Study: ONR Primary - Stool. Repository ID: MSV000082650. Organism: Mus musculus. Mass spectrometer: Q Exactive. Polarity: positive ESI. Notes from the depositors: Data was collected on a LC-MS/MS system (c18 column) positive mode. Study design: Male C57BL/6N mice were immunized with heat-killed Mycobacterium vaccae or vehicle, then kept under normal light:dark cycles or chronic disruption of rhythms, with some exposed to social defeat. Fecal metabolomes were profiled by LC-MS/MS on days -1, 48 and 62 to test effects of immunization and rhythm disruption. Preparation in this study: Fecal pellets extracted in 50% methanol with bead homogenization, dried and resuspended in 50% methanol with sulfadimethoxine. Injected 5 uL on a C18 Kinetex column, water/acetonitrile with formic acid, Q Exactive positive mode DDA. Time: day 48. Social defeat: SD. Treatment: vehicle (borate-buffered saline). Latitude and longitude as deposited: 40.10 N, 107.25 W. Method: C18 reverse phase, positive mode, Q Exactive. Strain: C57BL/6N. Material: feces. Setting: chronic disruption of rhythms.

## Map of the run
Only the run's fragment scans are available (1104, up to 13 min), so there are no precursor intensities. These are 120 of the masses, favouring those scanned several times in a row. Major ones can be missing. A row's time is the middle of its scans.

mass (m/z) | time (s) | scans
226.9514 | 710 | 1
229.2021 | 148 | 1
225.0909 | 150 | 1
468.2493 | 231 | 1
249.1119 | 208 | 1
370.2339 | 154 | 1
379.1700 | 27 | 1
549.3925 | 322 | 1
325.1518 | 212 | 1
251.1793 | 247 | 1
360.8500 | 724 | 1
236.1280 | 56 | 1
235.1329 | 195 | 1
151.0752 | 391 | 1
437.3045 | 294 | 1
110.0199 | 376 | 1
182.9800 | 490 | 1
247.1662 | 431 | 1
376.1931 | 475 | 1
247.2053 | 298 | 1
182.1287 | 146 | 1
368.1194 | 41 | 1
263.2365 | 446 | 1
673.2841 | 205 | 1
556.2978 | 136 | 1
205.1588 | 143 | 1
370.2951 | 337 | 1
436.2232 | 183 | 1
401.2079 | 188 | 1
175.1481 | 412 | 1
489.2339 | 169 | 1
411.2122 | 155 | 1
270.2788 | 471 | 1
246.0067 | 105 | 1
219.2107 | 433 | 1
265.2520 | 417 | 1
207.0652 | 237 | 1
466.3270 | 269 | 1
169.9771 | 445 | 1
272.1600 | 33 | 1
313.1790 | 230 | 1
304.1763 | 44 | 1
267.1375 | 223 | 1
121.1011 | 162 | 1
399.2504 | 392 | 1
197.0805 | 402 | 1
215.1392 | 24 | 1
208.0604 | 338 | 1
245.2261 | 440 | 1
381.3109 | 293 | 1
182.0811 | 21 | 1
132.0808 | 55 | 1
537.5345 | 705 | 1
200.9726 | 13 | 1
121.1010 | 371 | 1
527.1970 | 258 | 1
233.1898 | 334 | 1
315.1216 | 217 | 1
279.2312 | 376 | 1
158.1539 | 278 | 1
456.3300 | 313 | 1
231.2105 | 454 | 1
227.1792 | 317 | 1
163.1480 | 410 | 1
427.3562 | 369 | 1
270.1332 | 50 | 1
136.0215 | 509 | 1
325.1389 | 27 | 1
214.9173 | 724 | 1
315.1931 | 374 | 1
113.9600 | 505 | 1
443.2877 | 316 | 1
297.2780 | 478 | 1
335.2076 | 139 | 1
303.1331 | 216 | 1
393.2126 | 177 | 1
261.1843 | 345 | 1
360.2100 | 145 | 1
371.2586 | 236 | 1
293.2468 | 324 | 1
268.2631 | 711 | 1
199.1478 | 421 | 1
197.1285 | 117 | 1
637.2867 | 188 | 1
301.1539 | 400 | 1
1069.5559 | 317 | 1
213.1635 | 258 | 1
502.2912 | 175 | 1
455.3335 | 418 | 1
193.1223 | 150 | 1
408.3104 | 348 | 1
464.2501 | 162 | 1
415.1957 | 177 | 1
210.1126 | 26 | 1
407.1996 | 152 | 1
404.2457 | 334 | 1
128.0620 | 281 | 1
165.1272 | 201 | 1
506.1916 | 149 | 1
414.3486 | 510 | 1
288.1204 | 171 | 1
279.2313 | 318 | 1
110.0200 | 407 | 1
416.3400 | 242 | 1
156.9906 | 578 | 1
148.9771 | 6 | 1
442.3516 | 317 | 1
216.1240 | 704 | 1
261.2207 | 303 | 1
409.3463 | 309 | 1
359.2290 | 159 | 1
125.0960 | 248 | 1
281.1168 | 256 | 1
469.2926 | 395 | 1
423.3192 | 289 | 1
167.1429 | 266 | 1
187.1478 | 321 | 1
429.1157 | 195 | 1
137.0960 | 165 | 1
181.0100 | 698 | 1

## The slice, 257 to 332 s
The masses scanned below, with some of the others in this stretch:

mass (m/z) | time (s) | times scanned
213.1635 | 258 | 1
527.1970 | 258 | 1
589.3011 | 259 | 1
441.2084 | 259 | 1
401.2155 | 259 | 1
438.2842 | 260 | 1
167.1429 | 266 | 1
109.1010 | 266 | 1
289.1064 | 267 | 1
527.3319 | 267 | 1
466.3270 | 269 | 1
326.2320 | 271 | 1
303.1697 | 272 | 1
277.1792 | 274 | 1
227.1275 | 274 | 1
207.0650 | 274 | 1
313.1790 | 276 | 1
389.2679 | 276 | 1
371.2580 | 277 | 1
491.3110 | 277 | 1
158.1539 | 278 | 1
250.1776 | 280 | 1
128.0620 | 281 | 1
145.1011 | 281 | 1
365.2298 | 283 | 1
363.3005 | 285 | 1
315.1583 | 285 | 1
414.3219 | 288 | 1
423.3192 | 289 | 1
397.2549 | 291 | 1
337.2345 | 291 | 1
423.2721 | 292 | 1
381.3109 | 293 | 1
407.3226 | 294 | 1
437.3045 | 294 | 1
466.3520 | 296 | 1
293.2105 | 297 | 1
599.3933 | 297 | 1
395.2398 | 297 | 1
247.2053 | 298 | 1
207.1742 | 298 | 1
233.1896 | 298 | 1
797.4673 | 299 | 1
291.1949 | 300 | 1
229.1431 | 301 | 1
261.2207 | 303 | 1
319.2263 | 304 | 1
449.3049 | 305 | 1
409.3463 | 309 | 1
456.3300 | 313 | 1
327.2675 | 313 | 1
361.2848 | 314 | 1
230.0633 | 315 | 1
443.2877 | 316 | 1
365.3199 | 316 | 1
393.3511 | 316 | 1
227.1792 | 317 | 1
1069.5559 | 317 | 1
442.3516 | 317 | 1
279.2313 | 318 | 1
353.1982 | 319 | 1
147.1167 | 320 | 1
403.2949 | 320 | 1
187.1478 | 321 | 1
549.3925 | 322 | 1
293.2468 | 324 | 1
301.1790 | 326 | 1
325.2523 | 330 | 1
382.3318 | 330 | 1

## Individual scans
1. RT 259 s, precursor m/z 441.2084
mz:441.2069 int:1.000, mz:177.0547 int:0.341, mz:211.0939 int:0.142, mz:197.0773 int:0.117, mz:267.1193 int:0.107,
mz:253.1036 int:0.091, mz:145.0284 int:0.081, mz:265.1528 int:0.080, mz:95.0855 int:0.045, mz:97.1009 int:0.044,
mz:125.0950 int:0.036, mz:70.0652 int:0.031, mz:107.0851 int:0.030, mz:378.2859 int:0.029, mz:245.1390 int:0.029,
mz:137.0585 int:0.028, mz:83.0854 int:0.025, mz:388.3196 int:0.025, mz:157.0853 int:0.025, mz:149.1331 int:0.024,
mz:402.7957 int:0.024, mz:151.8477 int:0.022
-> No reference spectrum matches. No formula scored well. Small ions: 149.1331 C11H17+, 107.0851 C8H11+, 97.1009 C7H13+, 95.0855 C7H11+, 83.0854 C6H11+, 70.0652 C4H8N+.

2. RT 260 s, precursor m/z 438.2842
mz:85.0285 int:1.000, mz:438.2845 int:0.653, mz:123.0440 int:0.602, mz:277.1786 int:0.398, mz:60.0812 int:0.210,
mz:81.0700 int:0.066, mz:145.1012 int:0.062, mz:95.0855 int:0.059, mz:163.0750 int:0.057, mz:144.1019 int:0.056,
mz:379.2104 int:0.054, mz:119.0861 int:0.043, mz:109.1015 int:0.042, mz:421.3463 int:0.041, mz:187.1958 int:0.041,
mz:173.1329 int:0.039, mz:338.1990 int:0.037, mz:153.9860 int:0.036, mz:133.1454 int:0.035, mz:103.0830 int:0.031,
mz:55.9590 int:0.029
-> [M+H]+ of CAR 17:4;O2, C24H39NO6 (rule-based lipid annotation).
Peak assignments:
  m/z 438.2845 precursor
  m/z 379.2104 C21H31O6+ (loss of C3H9N)
  m/z 277.1786 C17H25O3+ (loss of C7H15NO3)
  m/z 163.0750 C10H11O2+
  m/z 145.1012 C11H13+
  m/z 144.1019 C7H14NO2+
  m/z 123.0440 C7H7O2+
  m/z 119.0861 C9H11+
  m/z 109.1015 C8H13+
  m/z 95.0855 C7H11+
  m/z 85.0285 C4H5O2+
  m/z 81.0700 C6H9+
  m/z 60.0812 C3H10N+

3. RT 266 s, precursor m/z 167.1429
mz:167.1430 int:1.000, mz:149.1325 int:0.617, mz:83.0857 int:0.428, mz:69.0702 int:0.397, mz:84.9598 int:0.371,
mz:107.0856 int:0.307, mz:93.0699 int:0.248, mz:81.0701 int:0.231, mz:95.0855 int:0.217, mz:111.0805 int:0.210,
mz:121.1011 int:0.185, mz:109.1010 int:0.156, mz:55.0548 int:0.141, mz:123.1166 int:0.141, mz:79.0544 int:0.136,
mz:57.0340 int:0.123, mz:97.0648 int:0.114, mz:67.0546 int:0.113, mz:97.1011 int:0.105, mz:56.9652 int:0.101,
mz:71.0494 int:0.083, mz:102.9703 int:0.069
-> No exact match. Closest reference: 12-Hydroxy lauric acid, O=C(O)CCCCCCCCCCCO ([M+H-2H2O]+ 181.1587), shifted by -14.0157 (-CH2). (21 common, 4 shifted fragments) Ion formula C11H19O+. The scaffold is a hypothesis.
Peak assignments:
  m/z 167.1430 precursor
  m/z 149.1325 C11H17+ (loss of H2O)
  m/z 123.1166 C9H15+ (loss of C2H4O)
  m/z 121.1011 C9H13+ (loss of C2H6O)
  m/z 111.0805 C7H11O+ (loss of C4H8)
  m/z 109.1010 C8H13+ (loss of C3H6O)
  m/z 107.0856 C8H11+ (loss of C3H8O)
  m/z 97.1011 C7H13+ (loss of C4H6O)
  m/z 97.0648 C6H9O+ (loss of C5H10)
  m/z 95.0855 C7H11+ (loss of C4H8O)
  m/z 93.0699 C7H9+ (loss of C4H10O)
  m/z 83.0857 C6H11+ (loss of C5H8O)
  m/z 81.0701 C6H9+ (loss of C5H10O)
  m/z 79.0544 C6H7+ (loss of C5H12O)
  m/z 71.0494 C4H7O+ (loss of C7H12)
  m/z 69.0702 C5H9+ (loss of C6H10O)
  m/z 67.0546 C5H7+ (loss of C6H12O)
  m/z 57.0340 C3H5O+ (loss of C8H14)
  m/z 55.0548 C4H7+ (loss of C7H12O)

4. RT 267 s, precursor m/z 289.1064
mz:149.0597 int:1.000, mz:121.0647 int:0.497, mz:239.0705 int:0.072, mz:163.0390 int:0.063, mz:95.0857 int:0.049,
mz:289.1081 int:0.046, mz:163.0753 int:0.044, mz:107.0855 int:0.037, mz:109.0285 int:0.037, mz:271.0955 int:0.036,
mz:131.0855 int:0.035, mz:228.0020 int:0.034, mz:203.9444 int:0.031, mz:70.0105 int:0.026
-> Likely formula C16H16O5 ([M+H]+, ion C16H17O5+).
Peak assignments:
  m/z 289.1081 precursor
  m/z 239.0705 C15H11O3+
  m/z 163.0753 C10H11O2+ (loss of C6H6O3)
  m/z 163.0390 C9H7O3+ (loss of C7H10O2)
  m/z 149.0597 C9H9O2+ (loss of C7H8O3)
  m/z 121.0647 C8H9O+ (loss of C8H8O4)
  m/z 95.0857 C7H11+ (loss of C9H6O5)

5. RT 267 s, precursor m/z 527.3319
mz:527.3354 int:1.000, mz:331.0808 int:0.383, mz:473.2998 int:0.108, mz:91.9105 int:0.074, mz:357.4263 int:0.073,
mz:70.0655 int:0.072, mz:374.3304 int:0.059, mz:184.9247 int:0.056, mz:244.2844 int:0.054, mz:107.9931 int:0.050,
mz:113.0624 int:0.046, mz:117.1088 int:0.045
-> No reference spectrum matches. No formula scored well. Losses from the precursor: 3 H2O to 473.2998. Small ions: 70.0655 C4H8N+.

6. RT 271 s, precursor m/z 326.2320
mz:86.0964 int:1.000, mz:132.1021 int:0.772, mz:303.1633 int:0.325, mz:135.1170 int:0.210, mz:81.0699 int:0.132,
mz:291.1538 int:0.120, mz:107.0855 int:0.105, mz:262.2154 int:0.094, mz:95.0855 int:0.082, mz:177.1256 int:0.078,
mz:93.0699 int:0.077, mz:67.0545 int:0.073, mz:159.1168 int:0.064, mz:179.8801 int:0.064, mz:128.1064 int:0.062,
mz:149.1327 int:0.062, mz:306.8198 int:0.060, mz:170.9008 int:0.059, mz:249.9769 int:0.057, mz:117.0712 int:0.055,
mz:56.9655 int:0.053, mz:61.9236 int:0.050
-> Likely formula C18H31NO4 ([M+H]+, ion C18H32NO4+).
Peak assignments:
  m/z 262.2154 C17H28NO+ (loss of CH2O2 + H2O)
  m/z 159.1168 C12H15+
  m/z 149.1327 C11H17+ (loss of C7H15NO4)
  m/z 135.1170 C10H15+ (loss of C8H17NO4)
  m/z 132.1021 C6H14NO2+ (loss of C12H18O2)
  m/z 128.1064 C7H14NO+ (loss of C11H18O3)
  m/z 107.0855 C8H11+
  m/z 95.0855 C7H11+
  m/z 93.0699 C7H9+
  m/z 86.0964 C5H12N+
  m/z 81.0699 C6H9+
  m/z 67.0545 C5H7+

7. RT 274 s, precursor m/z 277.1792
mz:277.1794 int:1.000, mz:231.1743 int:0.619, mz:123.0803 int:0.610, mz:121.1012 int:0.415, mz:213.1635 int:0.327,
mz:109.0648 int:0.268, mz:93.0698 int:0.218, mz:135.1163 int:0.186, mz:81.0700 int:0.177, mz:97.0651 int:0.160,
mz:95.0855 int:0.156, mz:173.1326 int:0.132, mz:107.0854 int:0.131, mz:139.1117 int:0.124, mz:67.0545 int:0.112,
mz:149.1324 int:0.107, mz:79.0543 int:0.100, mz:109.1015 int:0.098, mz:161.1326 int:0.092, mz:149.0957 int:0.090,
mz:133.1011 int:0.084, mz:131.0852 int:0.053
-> The ion is C17H25O3+.
Ranked candidates for C17H24O3 [M+H]+:
  13-Keto-8(14)-Podocarpen-18-oic acid, CC1(C(=O)O)CCCC2(C)C3CCC(=O)C=C3CCC12: 35%
  other: 65%
Peak assignments:
  m/z 277.1794 precursor
  m/z 231.1743 C16H23O+ (loss of CH2O2)
  m/z 213.1635 C16H21+ (loss of CH2O2 + H2O)
  m/z 173.1326 C13H17+ (loss of C4H8O3)
  m/z 161.1326 C12H17+ (loss of C5H8O3)
  m/z 149.1324 C11H17+ (loss of C6H8O3)
  m/z 149.0957 C10H13O+ (loss of C7H12O2)
  m/z 139.1117 C9H15O+ (loss of C8H10O2)
  m/z 135.1163 C10H15+ (loss of C7H10O3)
  m/z 133.1011 C10H13+ (loss of C7H12O3)
  m/z 131.0852 C10H11+ (loss of C7H14O3)
  m/z 123.0803 C8H11O+ (loss of C9H14O2)
  m/z 121.1012 C9H13+ (loss of C8H12O3)
  m/z 109.1015 C8H13+ (loss of C9H12O3)
  m/z 109.0648 C7H9O+ (loss of C10H16O2)
  m/z 107.0854 C8H11+ (loss of C9H14O3)
  m/z 97.0651 C6H9O+ (loss of C11H16O2)
  m/z 95.0855 C7H11+ (loss of C10H14O3)
  m/z 93.0698 C7H9+ (loss of C10H16O3)
  m/z 81.0700 C6H9+ (loss of C11H16O3)
  m/z 79.0543 C6H7+ (loss of C11H18O3)
  m/z 67.0545 C5H7+

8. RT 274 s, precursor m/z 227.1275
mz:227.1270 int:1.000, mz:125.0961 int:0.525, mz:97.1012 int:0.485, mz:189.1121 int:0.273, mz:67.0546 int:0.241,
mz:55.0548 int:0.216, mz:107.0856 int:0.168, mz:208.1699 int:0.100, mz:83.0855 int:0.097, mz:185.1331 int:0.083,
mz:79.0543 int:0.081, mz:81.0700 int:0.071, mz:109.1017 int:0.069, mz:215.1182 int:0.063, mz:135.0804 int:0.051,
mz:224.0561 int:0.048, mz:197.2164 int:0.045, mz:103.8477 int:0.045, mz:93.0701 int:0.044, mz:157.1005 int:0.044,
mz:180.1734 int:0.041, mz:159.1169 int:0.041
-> The ion is C12H19O4+.
Peak assignments:
  m/z 227.1270 precursor
  m/z 189.1121 C9H17O4+ (loss of C3H2)
  m/z 135.0804 C9H11O+ (loss of C3H8O3)
  m/z 125.0961 C8H13O+ (loss of C4H6O3)
  m/z 109.1017 C8H13+ (loss of C4H6O4)
  m/z 107.0856 C8H11+ (loss of C4H8O4)
  m/z 97.1012 C7H13+ (loss of C5H6O4)
  m/z 93.0701 C7H9+ (loss of C5H10O4)
  m/z 83.0855 C6H11+ (loss of C6H8O4)
  m/z 81.0700 C6H9+ (loss of C6H10O4)
  m/z 79.0543 C6H7+ (loss of C6H12O4)
  m/z 67.0546 C5H7+ (loss of C7H12O4)
  m/z 55.0548 C4H7+ (loss of C8H12O4)

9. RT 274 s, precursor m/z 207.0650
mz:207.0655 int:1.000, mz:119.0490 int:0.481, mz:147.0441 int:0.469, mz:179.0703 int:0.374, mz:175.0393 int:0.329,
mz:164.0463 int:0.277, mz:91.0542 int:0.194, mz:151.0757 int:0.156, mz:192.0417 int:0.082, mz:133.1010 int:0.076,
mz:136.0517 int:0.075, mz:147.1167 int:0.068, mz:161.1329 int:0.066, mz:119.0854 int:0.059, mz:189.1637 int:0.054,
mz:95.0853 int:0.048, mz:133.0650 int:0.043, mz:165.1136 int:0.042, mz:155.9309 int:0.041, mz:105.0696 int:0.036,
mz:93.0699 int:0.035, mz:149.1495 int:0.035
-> The ion is C11H11O4+.
Peak assignments:
  m/z 207.0655 precursor
  m/z 192.0417 C10H8O4+•
  m/z 179.0703 C10H11O3+ (loss of CO)
  m/z 175.0393 C10H7O3+ (loss of CH4O)
  m/z 164.0463 C9H8O3+•
  m/z 151.0757 C9H11O2+ (loss of C2O2)
  m/z 147.0441 C9H7O2+ (loss of C2H4O2)
  m/z 136.0517 C8H8O2+•
  m/z 133.0650 C9H9O+ (loss of C2H2O3)
  m/z 119.0854 C9H11+ (loss of C2O4)
  m/z 119.0490 C8H7O+ (loss of C3H4O3)
  m/z 105.0696 C8H9+ (loss of C3H2O4)
  m/z 93.0699 C7H9+ (loss of C4H2O4)
  m/z 91.0542 C7H7+ (loss of C4H4O4)

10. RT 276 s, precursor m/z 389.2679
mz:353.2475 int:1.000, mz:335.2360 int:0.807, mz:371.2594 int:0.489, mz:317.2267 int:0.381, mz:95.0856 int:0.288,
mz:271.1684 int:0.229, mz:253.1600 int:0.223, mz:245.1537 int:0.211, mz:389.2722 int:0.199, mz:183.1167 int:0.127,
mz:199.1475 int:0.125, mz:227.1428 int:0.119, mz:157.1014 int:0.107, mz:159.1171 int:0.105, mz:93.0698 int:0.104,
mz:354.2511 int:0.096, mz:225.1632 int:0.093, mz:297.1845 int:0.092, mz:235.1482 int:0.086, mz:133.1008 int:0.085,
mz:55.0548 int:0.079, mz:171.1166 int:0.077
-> The ion is C24H37O4+. Class: Steroids and steroid derivatives.
Peak assignments:
  m/z 389.2722 precursor
  m/z 371.2594 C24H35O3+ (loss of H2O)
  m/z 353.2475 C24H33O2+ (loss of 2 H2O)
  m/z 335.2360 C24H31O+ (loss of 3 H2O)
  m/z 317.2267 C24H29+
  m/z 271.1684 C18H23O2+ (loss of C6H14O2)
  m/z 245.1537 C16H21O2+ (loss of C8H16O2)
  m/z 227.1428 C16H19O+ (loss of C8H18O3)
  m/z 225.1632 C17H21+ (loss of C7H16O4)
  m/z 199.1475 C15H19+ (loss of C9H18O4)
  m/z 183.1167 C14H15+
  m/z 171.1166 C13H15+
  m/z 159.1171 C12H15+
  m/z 157.1014 C12H13+
  m/z 133.1008 C10H13+
  m/z 95.0856 C7H11+
  m/z 93.0698 C7H9+
  m/z 55.0548 C4H7+

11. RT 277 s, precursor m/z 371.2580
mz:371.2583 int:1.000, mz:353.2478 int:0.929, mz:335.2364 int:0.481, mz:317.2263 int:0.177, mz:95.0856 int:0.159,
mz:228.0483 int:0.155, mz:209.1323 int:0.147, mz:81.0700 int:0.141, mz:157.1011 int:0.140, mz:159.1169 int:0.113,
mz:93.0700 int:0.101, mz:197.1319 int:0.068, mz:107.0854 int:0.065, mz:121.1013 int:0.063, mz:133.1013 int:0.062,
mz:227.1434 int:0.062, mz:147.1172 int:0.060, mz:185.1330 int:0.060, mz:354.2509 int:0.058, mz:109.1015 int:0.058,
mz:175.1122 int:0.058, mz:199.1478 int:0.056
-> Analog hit: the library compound | CC(CCC(=O)O)C1CCC2C3CC(=O)C4CC(O)CCC4(C)C3CCC12C | [M+H-H2O]+ | delta -2.0157 | -H2. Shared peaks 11, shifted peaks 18. Ion formula C24H35O3+. The formula is firmer than the structure.
Peak assignments:
  m/z 371.2583 precursor
  m/z 353.2478 C24H33O2+ (loss of H2O)
  m/z 335.2364 C24H31O+ (loss of 2 H2O)
  m/z 317.2263 C24H29+ (loss of 3 H2O)
  m/z 227.1434 C16H19O+ (loss of C8H16O2)
  m/z 209.1323 C16H17+ (loss of C8H18O3)
  m/z 199.1478 C15H19+ (loss of C9H16O3)
  m/z 197.1319 C15H17+ (loss of C9H18O3)
  m/z 185.1330 C14H17+ (loss of C10H18O3)
  m/z 175.1122 C12H15O+ (loss of C12H20O2)
  m/z 159.1169 C12H15+
  m/z 157.1011 C12H13+
  m/z 147.1172 C11H15+
  m/z 133.1013 C10H13+
  m/z 121.1013 C9H13+
  m/z 109.1015 C8H13+
  m/z 107.0854 C8H11+
  m/z 95.0856 C7H11+
  m/z 93.0700 C7H9+

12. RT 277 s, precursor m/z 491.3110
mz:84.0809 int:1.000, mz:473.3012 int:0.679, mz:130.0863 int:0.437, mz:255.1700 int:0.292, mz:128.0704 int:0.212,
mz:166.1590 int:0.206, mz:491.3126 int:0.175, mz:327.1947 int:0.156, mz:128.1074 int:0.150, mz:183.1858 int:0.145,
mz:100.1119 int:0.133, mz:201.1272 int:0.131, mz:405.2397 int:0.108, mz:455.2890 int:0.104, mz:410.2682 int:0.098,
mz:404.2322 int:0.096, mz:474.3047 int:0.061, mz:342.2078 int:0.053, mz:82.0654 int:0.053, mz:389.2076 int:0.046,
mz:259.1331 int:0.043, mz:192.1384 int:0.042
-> Ion formula probably C27H43N2O6+.
Peak assignments:
  m/z 491.3126 precursor
  m/z 473.3012 C27H41N2O5+ (loss of H2O)
  m/z 455.2890 C27H39N2O4+ (loss of 2 H2O)
  m/z 410.2682 C26H36NO3+
  m/z 405.2397 C22H33N2O5+ (loss of C5H10O)
  m/z 389.2076 C21H29N2O5+ (loss of C6H14O)
  m/z 342.2078 C21H28NO3+ (loss of C6H15NO3)
  m/z 327.1947 C21H27O3+ (loss of C6H16N2O3)
  m/z 259.1331 C16H19O3+
  m/z 255.1700 C13H23N2O3+
  m/z 201.1272 C14H17O+
  m/z 192.1384 C12H18NO+
  m/z 183.1858 C11H23N2+
  m/z 166.1590 C11H20N+
  m/z 130.0863 C6H12NO2+
  m/z 128.1074 C7H14NO+
  m/z 128.0704 C6H10NO2+
  m/z 100.1119 C6H14N+
  m/z 84.0809 C5H10N+
  m/z 82.0654 C5H8N+

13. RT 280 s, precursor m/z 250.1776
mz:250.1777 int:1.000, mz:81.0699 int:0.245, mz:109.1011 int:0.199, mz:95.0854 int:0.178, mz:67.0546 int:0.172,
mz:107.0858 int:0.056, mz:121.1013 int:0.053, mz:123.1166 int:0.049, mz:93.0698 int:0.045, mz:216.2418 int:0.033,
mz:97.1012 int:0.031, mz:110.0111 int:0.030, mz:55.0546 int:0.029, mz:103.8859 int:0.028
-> The ion is C13H25NNaO2+. This ion alone may not settle the call.
Peak assignments:
  m/z 250.1777 precursor
  m/z 123.1166 C9H15+ (loss of C4H10NNaO2)
  m/z 121.1013 C9H13+
  m/z 109.1011 C8H13+ (loss of C5H12NNaO2)
  m/z 107.0858 C8H11+
  m/z 97.1012 C7H13+ (loss of C6H12NNaO2)
  m/z 95.0854 C7H11+ (loss of C6H14NNaO2)
  m/z 93.0698 C7H9+
  m/z 81.0699 C6H9+ (loss of C7H16NNaO2)
  m/z 67.0546 C5H7+ (loss of C8H18NNaO2)
  m/z 55.0546 C4H7+ (loss of C9H18NNaO2)

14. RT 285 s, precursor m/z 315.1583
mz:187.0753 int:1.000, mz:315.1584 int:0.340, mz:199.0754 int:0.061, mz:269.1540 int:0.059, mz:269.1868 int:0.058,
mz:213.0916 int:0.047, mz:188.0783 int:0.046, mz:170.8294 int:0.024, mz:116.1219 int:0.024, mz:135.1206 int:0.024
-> [M+H]+ of C19H22O4; best candidate, uncertain: CC(=O)c1ccc2c(c1)C(=O)CC1C(C)(C(=O)O)CCCC21C.
Ranked candidates for C19H22O4 [M+H]+:
  CC(=O)c1ccc2c(c1)C(=O)CC1C(C)(C(=O)O)CCCC21C: 57%
  other: 43%
Peak assignments:
  m/z 315.1584 precursor
  m/z 269.1540 C18H21O2+ (loss of CH2O2)
  m/z 213.0916 C14H13O2+ (loss of C5H10O2)
  m/z 199.0754 C13H11O2+ (loss of C6H12O2)
  m/z 187.0753 C12H11O2+ (loss of C7H12O2)

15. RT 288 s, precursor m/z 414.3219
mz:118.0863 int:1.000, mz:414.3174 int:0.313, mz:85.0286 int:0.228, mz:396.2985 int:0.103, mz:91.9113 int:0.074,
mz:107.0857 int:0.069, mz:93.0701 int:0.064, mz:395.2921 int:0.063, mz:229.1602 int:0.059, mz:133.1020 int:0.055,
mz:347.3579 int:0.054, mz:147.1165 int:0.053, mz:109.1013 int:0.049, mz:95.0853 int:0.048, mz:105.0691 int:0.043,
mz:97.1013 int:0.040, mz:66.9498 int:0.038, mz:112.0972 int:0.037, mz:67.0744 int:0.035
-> Ion formula probably C23H44NO5+.
Peak assignments:
  m/z 414.3174 precursor
  m/z 147.1165 C11H15+
  m/z 133.1020 C10H13+
  m/z 118.0863 C5H12NO2+
  m/z 109.1013 C8H13+
  m/z 107.0857 C8H11+
  m/z 105.0691 C8H9+
  m/z 97.1013 C7H13+
  m/z 95.0853 C7H11+
  m/z 93.0701 C7H9+
  m/z 85.0286 C4H5O2+

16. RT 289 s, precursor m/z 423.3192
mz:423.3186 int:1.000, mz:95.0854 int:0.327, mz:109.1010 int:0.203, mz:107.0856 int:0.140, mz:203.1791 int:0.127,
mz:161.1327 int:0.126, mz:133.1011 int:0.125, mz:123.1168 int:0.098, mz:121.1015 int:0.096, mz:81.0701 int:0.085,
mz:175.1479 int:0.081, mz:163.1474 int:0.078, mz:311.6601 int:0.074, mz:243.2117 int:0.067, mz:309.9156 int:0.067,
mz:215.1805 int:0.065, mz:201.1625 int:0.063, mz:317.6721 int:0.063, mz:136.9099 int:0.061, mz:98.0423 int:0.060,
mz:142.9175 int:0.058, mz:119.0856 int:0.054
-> Likely formula C22H44N2O4 ([M+Na]+, ion C22H44N2NaO4+). This ion alone may not settle the call.
Peak assignments:
  m/z 423.3186 precursor
  m/z 203.1791 C15H23+
  m/z 175.1479 C13H19+
  m/z 163.1474 C12H19+
  m/z 161.1327 C12H17+
  m/z 133.1011 C10H13+
  m/z 123.1168 C9H15+
  m/z 121.1015 C9H13+
  m/z 119.0856 C9H11+
  m/z 109.1010 C8H13+
  m/z 107.0856 C8H11+
  m/z 95.0854 C7H11+
  m/z 81.0701 C6H9+

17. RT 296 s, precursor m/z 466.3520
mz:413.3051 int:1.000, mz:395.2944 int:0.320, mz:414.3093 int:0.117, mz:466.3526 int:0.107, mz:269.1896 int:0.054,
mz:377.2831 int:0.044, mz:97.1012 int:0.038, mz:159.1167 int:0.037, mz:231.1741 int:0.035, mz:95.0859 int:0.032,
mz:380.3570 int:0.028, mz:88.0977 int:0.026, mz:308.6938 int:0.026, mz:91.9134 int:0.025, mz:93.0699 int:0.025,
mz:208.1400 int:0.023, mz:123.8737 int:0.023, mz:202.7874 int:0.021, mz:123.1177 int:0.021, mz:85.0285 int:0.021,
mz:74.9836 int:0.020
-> Likely formula C27H44O5 ([M+NH4]+, ion C27H48NO5+).
Ranked candidates for C27H44O5 [M+NH4]+:
  7beta,12alpha-Dihydroxy-3-oxo-5beta-cholestan-26-oic acid, CC(CCCC(C)C1CCC2C3C(O)CC4CC(=O)CCC4(C)C3CC(O)C12C)C(=O)O: 14%
  other: 86%
Peak assignments:
  m/z 466.3526 precursor
  m/z 413.3051 C27H41O3+ (loss of 2 H2O + NH3)
  m/z 395.2944 C27H39O2+
  m/z 377.2831 C27H37O+

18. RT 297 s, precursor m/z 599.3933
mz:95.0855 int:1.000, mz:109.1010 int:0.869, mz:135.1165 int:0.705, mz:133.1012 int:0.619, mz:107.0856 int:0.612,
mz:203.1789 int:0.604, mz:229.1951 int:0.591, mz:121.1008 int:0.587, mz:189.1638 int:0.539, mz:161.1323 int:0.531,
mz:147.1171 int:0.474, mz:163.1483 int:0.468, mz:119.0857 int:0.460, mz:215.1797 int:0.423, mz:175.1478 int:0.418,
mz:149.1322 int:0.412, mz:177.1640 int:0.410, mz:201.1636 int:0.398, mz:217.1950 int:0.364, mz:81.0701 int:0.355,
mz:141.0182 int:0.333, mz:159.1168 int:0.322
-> [M+H-2H2O]+ of C36H58O9; a weak lead is soyasapogenol B 3-O-beta-glucuronide, CC1(C)CC(O)C2(C)CCC3(C)C(=CCC4C5(C)CCC(OC6OC(C(=O)O)C(O)C(O)C6O)C(C)(CO)C5CCC43C)C2C1 or something close to it.
Ranked candidates for C36H58O9 [M+H-2H2O]+:
  soyasapogenol B 3-O-beta-glucuronide, CC1(C)CC(O)C2(C)CCC3(C)C(=CCC4C5(C)CCC(OC6OC(C(=O)O)C(O)C(O)C6O)C(C)(CO)C5CCC43C)C2C1: 24%
  other: 76%
Peak assignments:
  m/z 229.1951 C17H25+
  m/z 217.1950 C16H25+
  m/z 215.1797 C16H23+
  m/z 203.1789 C15H23+
  m/z 201.1636 C15H21+
  m/z 189.1638 C14H21+
  m/z 177.1640 C13H21+
  m/z 175.1478 C13H19+
  m/z 163.1483 C12H19+
  m/z 161.1323 C12H17+
  m/z 159.1168 C12H15+
  m/z 149.1322 C11H17+
  m/z 147.1171 C11H15+
  m/z 141.0182 C6H5O4+
  m/z 135.1165 C10H15+
  m/z 133.1012 C10H13+
  m/z 121.1008 C9H13+
  m/z 119.0857 C9H11+
  m/z 109.1010 C8H13+
  m/z 107.0856 C8H11+
  m/z 95.0855 C7H11+
  m/z 81.0701 C6H9+

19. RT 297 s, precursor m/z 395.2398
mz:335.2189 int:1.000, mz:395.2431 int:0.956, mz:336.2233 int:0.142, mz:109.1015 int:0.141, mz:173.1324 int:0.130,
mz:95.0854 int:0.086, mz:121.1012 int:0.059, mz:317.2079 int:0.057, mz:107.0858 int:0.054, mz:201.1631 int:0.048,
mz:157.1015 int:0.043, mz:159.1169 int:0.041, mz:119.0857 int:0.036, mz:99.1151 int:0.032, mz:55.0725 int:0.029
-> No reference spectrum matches. Tentative formulas, best first: C20H36NaO6+, score 0.21. Losses from the precursor: C2H4O2 to 335.2189. Small ions: 173.1324 C13H17+, 121.1012 C9H13+, 109.1015 C8H13+, 107.0858 C8H11+, 95.0854 C7H11+.

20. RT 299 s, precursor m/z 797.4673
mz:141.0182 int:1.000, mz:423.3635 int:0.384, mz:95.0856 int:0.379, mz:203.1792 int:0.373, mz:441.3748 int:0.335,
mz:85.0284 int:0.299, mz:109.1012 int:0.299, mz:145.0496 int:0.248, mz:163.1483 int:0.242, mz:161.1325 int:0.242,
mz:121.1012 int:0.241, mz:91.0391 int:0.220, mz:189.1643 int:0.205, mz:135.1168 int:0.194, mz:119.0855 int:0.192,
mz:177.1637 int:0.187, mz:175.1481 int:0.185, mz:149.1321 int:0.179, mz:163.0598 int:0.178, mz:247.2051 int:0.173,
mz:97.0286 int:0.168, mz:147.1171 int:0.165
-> [M+H]+ of C42H68O14; a weak lead is Soyasaponin III, CC1(C)CC(O)C2(C)CCC3(C)C(=CCC4C5(C)CCC(OC6OC(C(=O)O)C(O)C(O)C6OC6OC(CO)C(O)C(O)C6O)C(C)(CO)C5CCC43C)C2C1 or something close to it.
Ranked candidates for C42H68O14 [M+H]+:
  Soyasaponin III, CC1(C)CC(O)C2(C)CCC3(C)C(=CCC4C5(C)CCC(OC6OC(C(=O)O)C(O)C(O)C6OC6OC(CO)C(O)C(O)C6O)C(C)(CO)C5CCC43C)C2C1: 29%
  other: 71%
Peak assignments:
  m/z 441.3748 C30H49O2+
  m/z 423.3635 C30H47O+
  m/z 247.2051 C17H27O+
  m/z 203.1792 C15H23+
  m/z 189.1643 C14H21+
  m/z 177.1637 C13H21+
  m/z 175.1481 C13H19+
  m/z 163.1483 C12H19+
  m/z 163.0598 C6H11O5+
  m/z 161.1325 C12H17+
  m/z 149.1321 C11H17+
  m/z 147.1171 C11H15+
  m/z 145.0496 C6H9O4+
  m/z 141.0182 C6H5O4+
  m/z 135.1168 C10H15+
  m/z 121.1012 C9H13+
  m/z 119.0855 C9H11+
  m/z 109.1012 C8H13+
  m/z 97.0286 C5H5O2+
  m/z 95.0856 C7H11+
  m/z 91.0391 C3H7O3+
  m/z 85.0284 C4H5O2+

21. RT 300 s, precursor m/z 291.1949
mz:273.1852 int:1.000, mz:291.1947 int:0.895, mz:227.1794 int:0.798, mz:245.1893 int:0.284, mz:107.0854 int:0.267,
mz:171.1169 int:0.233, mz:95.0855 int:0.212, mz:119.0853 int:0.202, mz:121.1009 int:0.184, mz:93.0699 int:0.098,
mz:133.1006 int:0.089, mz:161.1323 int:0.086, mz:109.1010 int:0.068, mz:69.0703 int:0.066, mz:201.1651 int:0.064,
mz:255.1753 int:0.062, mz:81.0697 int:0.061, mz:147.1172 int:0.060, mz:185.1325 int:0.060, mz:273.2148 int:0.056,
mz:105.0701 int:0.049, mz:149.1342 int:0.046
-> Level 3: related to the [M+H]+ ion of Haageanolide, C=C1C(=O)OC2C=C(C)CCC=C(C)C(O)CC12, with +C3H6 (+42.0470 Da). 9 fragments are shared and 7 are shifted. Likely C18H26O3, observed as [M+H]+. The link is tentative.
Peak assignments:
  m/z 291.1947 precursor
  m/z 273.1852 C18H25O2+ (loss of H2O)
  m/z 255.1753 C18H23O+ (loss of 2 H2O)
  m/z 245.1893 C17H25O+ (loss of CH2O2)
  m/z 227.1794 C17H23+ (loss of CH2O2 + H2O)
  m/z 185.1325 C14H17+ (loss of C4H10O3)
  m/z 161.1323 C12H17+ (loss of C6H10O3)
  m/z 147.1172 C11H15+ (loss of C7H12O3)
  m/z 133.1006 C10H13+ (loss of C8H14O3)
  m/z 121.1009 C9H13+ (loss of C9H14O3)
  m/z 119.0853 C9H11+ (loss of C9H16O3)
  m/z 107.0854 C8H11+ (loss of C10H16O3)
  m/z 105.0701 C8H9+ (loss of C10H18O3)
  m/z 95.0855 C7H11+ (loss of C11H16O3)
  m/z 93.0699 C7H9+ (loss of C11H18O3)
  m/z 81.0697 C6H9+

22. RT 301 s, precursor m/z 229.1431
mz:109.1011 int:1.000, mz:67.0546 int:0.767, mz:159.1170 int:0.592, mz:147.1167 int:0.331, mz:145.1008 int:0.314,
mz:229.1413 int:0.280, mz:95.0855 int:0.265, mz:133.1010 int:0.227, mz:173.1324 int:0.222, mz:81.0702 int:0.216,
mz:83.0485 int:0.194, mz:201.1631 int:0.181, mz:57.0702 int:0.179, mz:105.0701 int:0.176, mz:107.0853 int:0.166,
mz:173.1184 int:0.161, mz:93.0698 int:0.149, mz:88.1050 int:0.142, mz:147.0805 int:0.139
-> Likely formula C12H20O4 ([M+H]+, ion C12H21O4+).
Peak assignments:
  m/z 229.1413 precursor
  m/z 147.1167 C11H15+
  m/z 147.0805 C10H11O+
  m/z 145.1008 C11H13+
  m/z 133.1010 C10H13+
  m/z 109.1011 C8H13+ (loss of C4H8O4)
  m/z 107.0853 C8H11+ (loss of C4H10O4)
  m/z 105.0701 C8H9+
  m/z 95.0855 C7H11+ (loss of C5H10O4)
  m/z 93.0698 C7H9+ (loss of C5H12O4)
  m/z 83.0485 C5H7O+ (loss of C7H14O3)
  m/z 81.0702 C6H9+ (loss of C6H12O4)
  m/z 67.0546 C5H7+ (loss of C7H14O4)
  m/z 57.0702 C4H9+ (loss of C8H12O4)

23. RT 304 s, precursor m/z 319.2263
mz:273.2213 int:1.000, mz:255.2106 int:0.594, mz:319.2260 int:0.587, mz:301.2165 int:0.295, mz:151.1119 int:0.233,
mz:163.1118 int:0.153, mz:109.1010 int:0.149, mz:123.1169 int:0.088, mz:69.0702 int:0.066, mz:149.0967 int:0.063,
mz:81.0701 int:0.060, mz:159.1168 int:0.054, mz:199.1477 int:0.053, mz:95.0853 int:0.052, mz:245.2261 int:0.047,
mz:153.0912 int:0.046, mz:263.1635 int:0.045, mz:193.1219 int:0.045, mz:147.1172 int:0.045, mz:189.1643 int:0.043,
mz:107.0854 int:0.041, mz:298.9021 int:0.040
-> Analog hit: 7-hydroxy-1,4a-dimethyl-9-oxo-7-propan-2-yl-2,3,4,4b,5,6,10,10a-octahydrophenanthrene-1-carboxylic acid | CC(C)C1(O)C=C2C(=O)CC3C(C)(C(=O)O)CCCC3(C)C2CC1 | [M+H-H2O]+ | delta +2.0157 | +H2. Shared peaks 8, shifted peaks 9. That gives C20H31O3+. The formula is firmer than the structure.
Peak assignments:
  m/z 319.2260 precursor
  m/z 301.2165 C20H29O2+ (loss of H2O)
  m/z 273.2213 C19H29O+ (loss of CH2O2)
  m/z 263.1635 C16H23O3+ (loss of C4H8)
  m/z 255.2106 C19H27+ (loss of CH2O2 + H2O)
  m/z 245.2261 C18H29+ (loss of C2H2O3)
  m/z 199.1477 C15H19+ (loss of C5H12O3)
  m/z 189.1643 C14H21+ (loss of C6H10O3)
  m/z 163.1118 C11H15O+ (loss of C9H16O2)
  m/z 159.1168 C12H15+ (loss of C8H16O3)
  m/z 151.1119 C10H15O+ (loss of C10H16O2)
  m/z 149.0967 C10H13O+ (loss of C10H18O2)
  m/z 147.1172 C11H15+ (loss of C9H16O3)
  m/z 123.1169 C9H15+ (loss of C11H16O3)
  m/z 109.1010 C8H13+
  m/z 107.0854 C8H11+
  m/z 95.0853 C7H11+
  m/z 81.0701 C6H9+

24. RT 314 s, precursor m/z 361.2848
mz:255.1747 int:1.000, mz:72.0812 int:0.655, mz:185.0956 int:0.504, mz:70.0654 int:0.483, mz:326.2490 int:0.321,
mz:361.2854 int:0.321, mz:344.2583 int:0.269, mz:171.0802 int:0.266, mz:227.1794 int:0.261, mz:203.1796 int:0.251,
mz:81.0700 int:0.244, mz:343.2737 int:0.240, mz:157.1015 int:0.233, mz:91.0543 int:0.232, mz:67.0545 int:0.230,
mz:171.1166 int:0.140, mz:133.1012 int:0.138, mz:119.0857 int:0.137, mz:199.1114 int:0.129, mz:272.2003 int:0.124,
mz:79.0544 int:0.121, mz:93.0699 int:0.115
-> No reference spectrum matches. Tentative formulas, best first: C22H37N2O2+, score 0.96. The first would be C22H36N2O2 as [M+H]+. If C22H37N2O2+: assigned ions: 344.2583 C22H34NO2+, 343.2737 C22H35N2O+, 326.2490 C22H32NO+, 272.2003 C18H26NO+, 227.1794 C17H23+, 203.1796 C15H23+, 185.0956 C13H13O+, 171.1166 C13H15+, 171.0802 C12H11O+, 157.1015 C12H13+, 133.1012 C10H13+, 119.0857 C9H11+, 93.0699 C7H9+, 91.0543 C7H7+, 81.0700 C6H9+, 79.0544 C6H7+, 72.0812 C4H10N+, 70.0654 C4H8N+, 67.0545 C5H7+. Losses from the precursor: NH3 to 344.2583, H2O to 343.2737, H2O + NH3 to 326.2490.

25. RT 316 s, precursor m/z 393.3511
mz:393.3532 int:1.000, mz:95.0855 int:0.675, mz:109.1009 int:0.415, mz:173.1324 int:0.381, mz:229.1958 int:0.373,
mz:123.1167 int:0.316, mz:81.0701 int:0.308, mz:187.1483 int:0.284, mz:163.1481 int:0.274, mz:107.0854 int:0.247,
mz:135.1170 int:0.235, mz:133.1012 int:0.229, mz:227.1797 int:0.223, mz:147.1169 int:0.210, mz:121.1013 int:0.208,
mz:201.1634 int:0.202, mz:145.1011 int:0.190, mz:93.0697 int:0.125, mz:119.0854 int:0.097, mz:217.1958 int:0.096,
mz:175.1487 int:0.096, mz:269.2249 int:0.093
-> Ion formula probably C29H45+.
Peak assignments:
  m/z 393.3532 precursor
  m/z 229.1958 C17H25+ (loss of C12H20)
  m/z 227.1797 C17H23+ (loss of C12H22)
  m/z 217.1958 C16H25+ (loss of C13H20)
  m/z 201.1634 C15H21+ (loss of C14H24)
  m/z 187.1483 C14H19+
  m/z 175.1487 C13H19+
  m/z 173.1324 C13H17+
  m/z 163.1481 C12H19+
  m/z 147.1169 C11H15+
  m/z 145.1011 C11H13+
  m/z 135.1170 C10H15+
  m/z 133.1012 C10H13+
  m/z 123.1167 C9H15+
  m/z 121.1013 C9H13+
  m/z 119.0854 C9H11+
  m/z 109.1009 C8H13+
  m/z 107.0854 C8H11+
  m/z 95.0855 C7H11+
  m/z 93.0697 C7H9+
  m/z 81.0701 C6H9+

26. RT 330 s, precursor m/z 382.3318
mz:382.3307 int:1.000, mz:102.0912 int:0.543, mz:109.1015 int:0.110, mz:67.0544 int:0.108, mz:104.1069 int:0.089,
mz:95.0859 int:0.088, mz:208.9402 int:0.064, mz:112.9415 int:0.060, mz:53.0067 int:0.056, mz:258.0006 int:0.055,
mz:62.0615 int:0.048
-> Ion formula probably C23H44NO3+. Class: Fatty Acyls.
Ranked candidates for C23H44NO3 [M]+:
  CCCCCC=CCC=CCCCCCCCC(=O)OOCC[N+](C)(C)C (in silico): 10%
  other: 90%
Peak assignments:
  m/z 382.3307 precursor
  m/z 109.1015 C8H13+
  m/z 104.1069 C5H14NO+
  m/z 102.0912 C5H12NO+
  m/z 95.0859 C7H11+
  m/z 67.0544 C5H7+

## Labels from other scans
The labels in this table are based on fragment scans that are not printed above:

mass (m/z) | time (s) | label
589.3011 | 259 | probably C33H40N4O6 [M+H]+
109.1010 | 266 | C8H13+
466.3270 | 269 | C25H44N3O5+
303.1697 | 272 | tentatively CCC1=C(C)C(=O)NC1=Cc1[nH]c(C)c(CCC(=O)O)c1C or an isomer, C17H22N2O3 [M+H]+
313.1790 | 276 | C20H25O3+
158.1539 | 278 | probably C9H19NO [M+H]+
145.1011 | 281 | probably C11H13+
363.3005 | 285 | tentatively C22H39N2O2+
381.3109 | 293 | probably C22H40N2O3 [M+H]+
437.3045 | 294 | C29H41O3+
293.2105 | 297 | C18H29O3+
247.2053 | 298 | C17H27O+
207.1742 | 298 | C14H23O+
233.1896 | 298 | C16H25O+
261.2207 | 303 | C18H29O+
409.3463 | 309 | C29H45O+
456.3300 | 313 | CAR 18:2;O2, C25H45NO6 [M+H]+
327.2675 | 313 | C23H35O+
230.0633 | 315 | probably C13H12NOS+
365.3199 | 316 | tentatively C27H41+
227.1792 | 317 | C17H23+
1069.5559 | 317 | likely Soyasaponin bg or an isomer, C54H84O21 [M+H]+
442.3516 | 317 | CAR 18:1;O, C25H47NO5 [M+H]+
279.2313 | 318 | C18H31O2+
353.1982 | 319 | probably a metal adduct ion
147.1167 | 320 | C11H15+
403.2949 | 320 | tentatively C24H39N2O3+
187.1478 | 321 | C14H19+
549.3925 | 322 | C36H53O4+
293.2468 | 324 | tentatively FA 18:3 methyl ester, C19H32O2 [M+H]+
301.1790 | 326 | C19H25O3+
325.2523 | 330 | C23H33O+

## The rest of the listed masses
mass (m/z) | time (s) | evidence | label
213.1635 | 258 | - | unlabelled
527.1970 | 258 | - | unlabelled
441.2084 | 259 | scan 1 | unlabelled
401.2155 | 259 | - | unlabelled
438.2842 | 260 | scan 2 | CAR 17:4;O2, C24H39NO6 [M+H]+
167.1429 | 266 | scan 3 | C11H19O+
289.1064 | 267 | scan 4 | probably C16H16O5 [M+H]+
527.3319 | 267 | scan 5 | unlabelled
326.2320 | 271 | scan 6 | probably C18H31NO4 [M+H]+
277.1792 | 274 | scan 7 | C17H25O3+
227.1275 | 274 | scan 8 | C12H19O4+
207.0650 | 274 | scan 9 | C11H11O4+
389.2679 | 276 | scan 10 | C24H37O4+
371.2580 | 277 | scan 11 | C24H35O3+
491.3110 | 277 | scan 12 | tentatively C27H43N2O6+
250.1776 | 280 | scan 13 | probably C13H25NNaO2+
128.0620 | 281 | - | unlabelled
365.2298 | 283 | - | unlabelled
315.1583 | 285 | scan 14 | tentatively CC(=O)c1ccc2c(c1)C(=O)CC1C(C)(C(=O)O)CCCC21C, C19H22O4 [M+H]+
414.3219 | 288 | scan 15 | tentatively C23H44NO5+
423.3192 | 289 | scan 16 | probably C22H44N2O4 [M+Na]+
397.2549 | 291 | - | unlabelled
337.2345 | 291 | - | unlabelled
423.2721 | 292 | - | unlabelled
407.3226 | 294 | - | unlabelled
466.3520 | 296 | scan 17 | probably C27H44O5 [M+NH4]+
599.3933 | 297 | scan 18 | tentatively soyasapogenol B 3-O-beta-glucuronide or an isomer, C36H58O9 [M+H-2H2O]+
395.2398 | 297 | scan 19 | unlabelled
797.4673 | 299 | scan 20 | tentatively Soyasaponin III or an isomer, C42H68O14 [M+H]+
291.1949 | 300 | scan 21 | probably C18H26O3 [M+H]+
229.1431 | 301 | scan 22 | probably C12H20O4 [M+H]+
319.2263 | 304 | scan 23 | C20H31O3+
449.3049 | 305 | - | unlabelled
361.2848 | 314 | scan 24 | unlabelled
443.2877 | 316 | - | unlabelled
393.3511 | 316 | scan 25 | tentatively C29H45+
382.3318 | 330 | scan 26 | tentatively C23H44NO3+